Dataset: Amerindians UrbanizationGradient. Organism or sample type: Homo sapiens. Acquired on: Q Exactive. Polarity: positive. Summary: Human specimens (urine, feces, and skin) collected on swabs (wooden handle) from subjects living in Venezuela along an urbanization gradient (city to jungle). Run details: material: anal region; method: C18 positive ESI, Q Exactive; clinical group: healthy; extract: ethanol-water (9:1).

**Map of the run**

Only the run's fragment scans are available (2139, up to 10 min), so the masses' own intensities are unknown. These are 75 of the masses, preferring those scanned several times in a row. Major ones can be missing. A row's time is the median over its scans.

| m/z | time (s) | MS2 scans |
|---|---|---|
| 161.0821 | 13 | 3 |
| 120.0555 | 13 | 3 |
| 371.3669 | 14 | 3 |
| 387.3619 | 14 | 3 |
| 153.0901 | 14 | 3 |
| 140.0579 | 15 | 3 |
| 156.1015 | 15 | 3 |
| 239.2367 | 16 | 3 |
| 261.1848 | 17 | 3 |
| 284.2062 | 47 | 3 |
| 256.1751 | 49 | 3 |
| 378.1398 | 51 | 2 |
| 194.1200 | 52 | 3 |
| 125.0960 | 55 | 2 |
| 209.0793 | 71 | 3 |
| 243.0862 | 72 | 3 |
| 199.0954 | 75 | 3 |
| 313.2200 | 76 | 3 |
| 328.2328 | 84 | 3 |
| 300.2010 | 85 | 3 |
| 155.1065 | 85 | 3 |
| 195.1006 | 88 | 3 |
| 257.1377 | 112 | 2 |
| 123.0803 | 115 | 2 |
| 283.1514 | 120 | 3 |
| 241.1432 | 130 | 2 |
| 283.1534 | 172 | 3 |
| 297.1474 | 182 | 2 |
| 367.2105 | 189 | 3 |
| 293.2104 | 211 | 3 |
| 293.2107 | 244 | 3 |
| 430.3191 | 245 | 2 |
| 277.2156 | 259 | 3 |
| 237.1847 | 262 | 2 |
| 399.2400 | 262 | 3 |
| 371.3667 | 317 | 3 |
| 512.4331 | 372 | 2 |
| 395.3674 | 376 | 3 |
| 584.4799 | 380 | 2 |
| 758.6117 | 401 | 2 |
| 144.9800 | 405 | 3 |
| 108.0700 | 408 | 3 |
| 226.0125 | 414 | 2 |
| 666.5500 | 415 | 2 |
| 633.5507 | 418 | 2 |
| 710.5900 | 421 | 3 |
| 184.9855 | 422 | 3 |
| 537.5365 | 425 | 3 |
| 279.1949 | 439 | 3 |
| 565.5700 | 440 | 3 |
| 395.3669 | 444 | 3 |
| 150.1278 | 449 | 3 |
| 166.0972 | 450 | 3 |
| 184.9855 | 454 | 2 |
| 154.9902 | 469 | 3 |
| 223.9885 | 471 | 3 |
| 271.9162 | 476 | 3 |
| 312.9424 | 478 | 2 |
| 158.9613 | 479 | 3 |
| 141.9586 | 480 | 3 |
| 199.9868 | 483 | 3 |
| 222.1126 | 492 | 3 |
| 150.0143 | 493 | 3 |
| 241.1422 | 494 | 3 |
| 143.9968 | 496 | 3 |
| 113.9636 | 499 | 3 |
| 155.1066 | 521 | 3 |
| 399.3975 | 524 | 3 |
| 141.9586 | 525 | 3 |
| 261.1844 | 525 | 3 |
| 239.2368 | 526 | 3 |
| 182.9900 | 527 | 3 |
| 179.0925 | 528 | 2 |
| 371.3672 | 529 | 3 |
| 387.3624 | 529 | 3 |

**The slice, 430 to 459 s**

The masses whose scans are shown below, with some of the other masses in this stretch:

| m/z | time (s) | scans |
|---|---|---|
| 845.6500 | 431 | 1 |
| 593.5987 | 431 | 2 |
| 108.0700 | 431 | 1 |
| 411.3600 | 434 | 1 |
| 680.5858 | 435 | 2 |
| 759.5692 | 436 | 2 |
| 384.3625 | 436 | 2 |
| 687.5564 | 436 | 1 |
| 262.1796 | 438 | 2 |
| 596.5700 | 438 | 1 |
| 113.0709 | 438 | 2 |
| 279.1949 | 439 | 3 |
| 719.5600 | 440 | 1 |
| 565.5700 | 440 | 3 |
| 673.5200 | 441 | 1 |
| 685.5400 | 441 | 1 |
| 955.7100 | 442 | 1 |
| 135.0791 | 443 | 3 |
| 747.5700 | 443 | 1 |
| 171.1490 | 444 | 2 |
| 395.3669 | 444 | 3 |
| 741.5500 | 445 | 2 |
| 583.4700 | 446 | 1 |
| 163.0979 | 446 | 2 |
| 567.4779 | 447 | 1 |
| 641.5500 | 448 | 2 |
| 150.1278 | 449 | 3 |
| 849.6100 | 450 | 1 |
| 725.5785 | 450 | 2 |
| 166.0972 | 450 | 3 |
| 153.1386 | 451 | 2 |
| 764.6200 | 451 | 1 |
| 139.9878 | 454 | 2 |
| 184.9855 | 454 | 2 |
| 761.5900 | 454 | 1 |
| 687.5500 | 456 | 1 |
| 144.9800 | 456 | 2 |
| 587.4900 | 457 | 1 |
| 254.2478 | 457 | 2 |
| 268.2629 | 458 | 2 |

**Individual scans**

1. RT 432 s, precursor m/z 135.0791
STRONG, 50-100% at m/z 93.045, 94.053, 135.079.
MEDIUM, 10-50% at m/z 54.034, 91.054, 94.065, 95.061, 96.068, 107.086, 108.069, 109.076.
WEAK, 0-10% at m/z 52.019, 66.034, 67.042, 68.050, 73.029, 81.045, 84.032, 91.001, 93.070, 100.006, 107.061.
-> Losses from the precursor: HCN to 108.069. Fragments with one fitting formula: 107.086 C8H11+, 107.061 C6H7N2+, 95.061 C5H7N2+, 94.065 C6H8N+, 93.070 C7H9+, 93.045 C5H5N2+, 91.054 C7H7+, 81.045 C4H5N2+, 68.050 C4H6N+. Formula: undetermined. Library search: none.

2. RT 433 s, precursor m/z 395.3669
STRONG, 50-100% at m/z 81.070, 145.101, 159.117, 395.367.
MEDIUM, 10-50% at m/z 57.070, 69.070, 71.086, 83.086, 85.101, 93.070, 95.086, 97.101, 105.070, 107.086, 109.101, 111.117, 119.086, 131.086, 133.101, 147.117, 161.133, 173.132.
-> Ion C29H47+, likely [M+H-2H2O]+ of C29H50O2; structure open. Estimated probability 0.86.
Peak formulas, by exact mass:
  m/z 395.367 C29H47+ (precursor)
  m/z 173.132 C13H17+
  m/z 161.133 C12H17+
  m/z 159.117 C12H15+
  m/z 147.117 C11H15+
  m/z 145.101 C11H13+
  m/z 131.086 C10H11+
  m/z 119.086 C9H11+
  m/z 111.117 C8H15+
  m/z 109.101 C8H13+
  m/z 107.086 C8H11+
  m/z 105.070 C8H9+
  m/z 97.101 C7H13+
  m/z 95.086 C7H11+
  m/z 93.070 C7H9+
  m/z 85.101 C6H13+
  m/z 83.086 C6H11+
  m/z 81.070 C6H9+
  m/z 71.086 C5H11+
  m/z 69.070 C5H9+
  m/z 57.070 C4H9+

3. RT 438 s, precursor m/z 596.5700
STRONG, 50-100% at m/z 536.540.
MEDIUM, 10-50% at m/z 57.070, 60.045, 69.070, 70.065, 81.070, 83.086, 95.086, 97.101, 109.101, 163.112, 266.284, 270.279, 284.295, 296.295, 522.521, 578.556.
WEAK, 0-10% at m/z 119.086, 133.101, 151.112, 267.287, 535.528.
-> Fragments with one fitting formula: 163.112 C11H15O+, 151.112 C10H15O+, 119.086 C9H11+, 109.101 C8H13+, 97.101 C7H13+, 95.086 C7H11+, 83.086 C6H11+, 81.070 C6H9+, 70.065 C4H8N+, 69.070 C5H9+, 60.045 C2H6NO+, 57.070 C4H9+. Formula: undetermined. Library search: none.

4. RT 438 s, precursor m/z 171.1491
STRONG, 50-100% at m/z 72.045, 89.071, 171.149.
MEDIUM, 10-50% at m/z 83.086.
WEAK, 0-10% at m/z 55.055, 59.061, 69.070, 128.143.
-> Ion C9H19N2O+, likely [M+H]+ of C9H18N2O; structure open. Estimated probability 0.89.
Chance of each structure for C9H18N2O [M+H]+:
  3-Cyclohexyl-1,1-dimethylurea, CN(C)C(=O)NC1CCCCC1 0.28
  not listed 0.72
Peak formulas, by exact mass:
  m/z 171.149 C9H19N2O+ (precursor)
  m/z 128.143 C8H18N+ (HNCO lost)
  m/z 89.071 C3H9N2O+ (C6H10 lost)
  m/z 83.086 C6H11+ (C3H8N2O lost)
  m/z 72.045 C3H6NO+ (C6H13N lost)
  m/z 55.055 C4H7+ (C5H12N2O lost)

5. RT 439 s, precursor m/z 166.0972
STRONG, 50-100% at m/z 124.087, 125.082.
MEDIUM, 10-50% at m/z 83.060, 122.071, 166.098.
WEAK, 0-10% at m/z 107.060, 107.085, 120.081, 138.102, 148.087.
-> Ion C8H12N3O+, likely [M+H]+ of C8H11N3O; structure open. Estimated probability 0.87.
Chance of each structure for C8H11N3O [M+H]+:
  N-[(2-methylpyrimidin-4-yl)methyl]acetamide, CC(=O)NCc1ccnc(C)n1 0.05
  CC(=O)Cc1cnc(C)nc1N (in silico) 0.05
  Cc1ncc(CCC=O)c(N)n1 (in silico) 0.03
  not listed 0.87
Peak formulas, by exact mass:
  m/z 166.098 C8H12N3O+ (precursor)
  m/z 148.087 C8H10N3+ (H2O lost)
  m/z 124.087 C6H10N3+ (C2H2O lost)
  m/z 122.071 C6H8N3+ (C2H4O lost)
  m/z 107.060 C6H7N2+ (C2H5NO lost)
  m/z 83.060 C4H7N2+ (C4H5NO lost)

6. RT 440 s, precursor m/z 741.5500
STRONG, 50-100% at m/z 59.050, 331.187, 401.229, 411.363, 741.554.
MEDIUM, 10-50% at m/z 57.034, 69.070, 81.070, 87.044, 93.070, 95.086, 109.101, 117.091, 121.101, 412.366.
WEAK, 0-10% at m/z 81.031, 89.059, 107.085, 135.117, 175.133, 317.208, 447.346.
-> Likely the lipid SM 34:1;O3 (C39H79N2O7P, [M+Na]+). This ion alone may not settle the call. Estimated probability 0.73.
Peak formulas, by exact mass:
  m/z 741.554 C39H79N2NaO7P+ (precursor)
  m/z 175.133 C9H19O3+
  m/z 135.117 C10H15+
  m/z 117.091 C6H13O2+
  m/z 109.101 C8H13+
  m/z 107.085 C8H11+
  m/z 95.086 C7H11+
  m/z 93.070 C7H9+
  m/z 87.044 C4H7O2+
  m/z 81.070 C6H9+
  m/z 81.031 C3H6NaO+
  m/z 69.070 C5H9+
  m/z 59.050 C3H7O+
  m/z 57.034 C3H5O+

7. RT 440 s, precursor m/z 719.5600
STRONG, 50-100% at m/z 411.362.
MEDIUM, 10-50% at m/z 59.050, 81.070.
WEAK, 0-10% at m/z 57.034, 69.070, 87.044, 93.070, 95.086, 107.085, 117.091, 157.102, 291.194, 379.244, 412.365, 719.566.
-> Fragments with one fitting formula: 95.086 C7H11+, 87.044 C4H7O2+, 81.070 C6H9+, 59.050 C3H7O+. Formula: undetermined. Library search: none.

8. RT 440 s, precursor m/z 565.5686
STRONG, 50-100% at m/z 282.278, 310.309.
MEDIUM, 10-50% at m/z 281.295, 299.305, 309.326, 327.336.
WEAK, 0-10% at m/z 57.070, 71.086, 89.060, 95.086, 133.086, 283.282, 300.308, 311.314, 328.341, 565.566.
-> [M+H]+ of C36H72N2O2; probably N-[2-(hexadecanoylamino)ethyl]octadecanamide, CCCCCCCCCCCCCCCCCC(=O)NCCNC(=O)CCCCCCCCCCCCCCC or a near isomer. Estimated probability 0.73.
Peak formulas, by exact mass:
  m/z 565.566 C36H73N2O2+ (precursor)
  m/z 327.336 C20H43N2O+
  m/z 310.309 C20H40NO+
  m/z 309.326 C20H41N2+
  m/z 299.305 C18H39N2O+
  m/z 282.278 C18H36NO+
  m/z 281.295 C18H37N2+

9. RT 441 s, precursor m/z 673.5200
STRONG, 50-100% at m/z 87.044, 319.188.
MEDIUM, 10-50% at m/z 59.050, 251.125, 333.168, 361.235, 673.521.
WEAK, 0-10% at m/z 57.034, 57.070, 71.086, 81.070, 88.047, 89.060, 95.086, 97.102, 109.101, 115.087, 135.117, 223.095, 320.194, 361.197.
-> Fragments with one fitting formula: 89.060 C4H9O2+, 87.044 C4H7O2+, 59.050 C3H7O+. Formula: undetermined. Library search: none.

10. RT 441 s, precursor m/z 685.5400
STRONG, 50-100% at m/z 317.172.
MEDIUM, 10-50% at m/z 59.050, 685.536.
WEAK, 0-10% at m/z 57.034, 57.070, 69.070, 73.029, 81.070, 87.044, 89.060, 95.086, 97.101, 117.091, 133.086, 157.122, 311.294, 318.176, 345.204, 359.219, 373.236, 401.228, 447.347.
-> Fragments with one fitting formula: 97.101 C7H13+, 89.060 C4H9O2+, 87.044 C4H7O2+, 73.029 C3H5O2+, 59.050 C3H7O+, 57.034 C3H5O+. Formula: undetermined. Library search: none.

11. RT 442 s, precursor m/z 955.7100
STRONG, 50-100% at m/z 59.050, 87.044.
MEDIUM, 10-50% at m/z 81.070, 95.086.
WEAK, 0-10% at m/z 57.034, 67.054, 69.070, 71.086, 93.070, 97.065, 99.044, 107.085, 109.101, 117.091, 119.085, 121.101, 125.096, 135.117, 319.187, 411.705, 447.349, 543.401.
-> Fragments with one fitting formula: 135.117 C10H15+, 119.085 C9H11+, 117.091 C6H13O2+, 109.101 C8H13+, 107.085 C8H11+, 95.086 C7H11+, 93.070 C7H9+, 87.044 C4H7O2+, 81.070 C6H9+, 71.086 C5H11+, 69.070 C5H9+, 67.054 C5H7+, 59.050 C3H7O+, 57.034 C3H5O+. Formula: undetermined. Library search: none.

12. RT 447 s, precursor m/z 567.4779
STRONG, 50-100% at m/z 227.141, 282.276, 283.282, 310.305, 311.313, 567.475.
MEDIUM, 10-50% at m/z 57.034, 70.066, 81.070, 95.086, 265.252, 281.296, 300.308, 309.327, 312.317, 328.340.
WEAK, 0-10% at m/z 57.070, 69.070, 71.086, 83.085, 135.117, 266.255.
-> Fragments with one fitting formula: 135.117 C10H15+, 95.086 C7H11+, 83.085 C6H11+, 81.070 C6H9+, 71.086 C5H11+, 70.066 C4H8N+, 69.070 C5H9+, 57.070 C4H9+, 57.034 C3H5O+. Formula: undetermined. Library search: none.

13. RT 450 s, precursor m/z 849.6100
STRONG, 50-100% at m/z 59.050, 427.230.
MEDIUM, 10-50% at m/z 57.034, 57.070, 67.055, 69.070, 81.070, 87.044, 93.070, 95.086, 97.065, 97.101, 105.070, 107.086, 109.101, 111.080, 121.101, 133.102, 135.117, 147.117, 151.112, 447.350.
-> Fragments with one fitting formula: 151.112 C10H15O+, 147.117 C11H15+, 135.117 C10H15+, 111.080 C7H11O+, 109.101 C8H13+, 107.086 C8H11+, 105.070 C8H9+, 97.101 C7H13+, 95.086 C7H11+, 93.070 C7H9+, 87.044 C4H7O2+, 81.070 C6H9+, 69.070 C5H9+, 67.055 C5H7+, 59.050 C3H7O+, 57.070 C4H9+, 57.034 C3H5O+. Formula: undetermined. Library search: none.

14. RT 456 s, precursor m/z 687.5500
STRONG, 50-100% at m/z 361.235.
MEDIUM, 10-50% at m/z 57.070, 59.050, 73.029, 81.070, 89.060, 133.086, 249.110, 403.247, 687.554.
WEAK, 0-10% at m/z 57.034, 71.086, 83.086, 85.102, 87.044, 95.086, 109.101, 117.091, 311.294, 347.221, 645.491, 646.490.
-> Fragments with one fitting formula: 109.101 C8H13+, 89.060 C4H9O2+, 87.044 C4H7O2+, 85.102 C6H13+, 81.070 C6H9+, 73.029 C3H5O2+, 71.086 C5H11+, 59.050 C3H7O+, 57.070 C4H9+. Formula: undetermined. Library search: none.

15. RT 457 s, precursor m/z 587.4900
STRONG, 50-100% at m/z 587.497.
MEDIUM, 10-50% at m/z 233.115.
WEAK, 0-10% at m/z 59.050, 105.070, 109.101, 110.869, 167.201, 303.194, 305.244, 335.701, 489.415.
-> Fragments with one fitting formula: 109.101 C8H13+, 105.070 C8H9+, 59.050 C3H7O+. Formula: undetermined. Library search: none.

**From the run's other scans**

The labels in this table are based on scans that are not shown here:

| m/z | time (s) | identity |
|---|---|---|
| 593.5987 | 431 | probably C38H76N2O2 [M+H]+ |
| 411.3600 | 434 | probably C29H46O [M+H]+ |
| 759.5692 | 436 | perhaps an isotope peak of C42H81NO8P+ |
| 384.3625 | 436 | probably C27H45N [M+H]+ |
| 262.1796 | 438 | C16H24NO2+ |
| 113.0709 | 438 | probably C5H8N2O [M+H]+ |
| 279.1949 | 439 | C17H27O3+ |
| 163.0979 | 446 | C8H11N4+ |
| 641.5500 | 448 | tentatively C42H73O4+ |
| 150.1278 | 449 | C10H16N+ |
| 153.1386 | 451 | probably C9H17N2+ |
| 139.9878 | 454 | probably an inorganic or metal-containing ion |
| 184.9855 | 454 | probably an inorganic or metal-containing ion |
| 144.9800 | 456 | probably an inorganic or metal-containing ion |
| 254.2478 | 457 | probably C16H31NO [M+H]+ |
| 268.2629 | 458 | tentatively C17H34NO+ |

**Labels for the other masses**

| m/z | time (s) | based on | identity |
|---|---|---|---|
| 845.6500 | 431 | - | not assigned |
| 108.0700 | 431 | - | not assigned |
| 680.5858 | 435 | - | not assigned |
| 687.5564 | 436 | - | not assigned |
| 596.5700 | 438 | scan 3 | not assigned |
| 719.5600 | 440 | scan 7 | not assigned |
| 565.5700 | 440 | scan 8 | likely N-[2-(hexadecanoylamino)ethyl]octadecanamide or an isomer, C36H72N2O2 [M+H]+, usually a lab contaminant |
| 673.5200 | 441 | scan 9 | not assigned |
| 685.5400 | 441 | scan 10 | not assigned |
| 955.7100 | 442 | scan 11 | not assigned |
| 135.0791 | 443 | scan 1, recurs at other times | not assigned (perhaps background, or a peak's tail) |
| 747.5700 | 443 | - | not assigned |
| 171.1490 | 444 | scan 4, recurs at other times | probably C9H18N2O [M+H]+ (perhaps background, or a peak's tail) |
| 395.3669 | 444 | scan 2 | probably C29H50O2 [M+H-2H2O]+ |
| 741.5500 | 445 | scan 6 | likely SM 34:1;O3, C39H79N2O7P [M+Na]+ |
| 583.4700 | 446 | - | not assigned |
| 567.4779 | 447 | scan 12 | not assigned |
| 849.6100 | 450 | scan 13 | not assigned |
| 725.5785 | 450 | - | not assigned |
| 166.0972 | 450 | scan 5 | probably C8H11N3O [M+H]+ |
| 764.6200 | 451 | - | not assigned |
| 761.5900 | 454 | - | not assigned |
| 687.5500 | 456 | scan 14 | not assigned |
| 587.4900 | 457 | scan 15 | not assigned |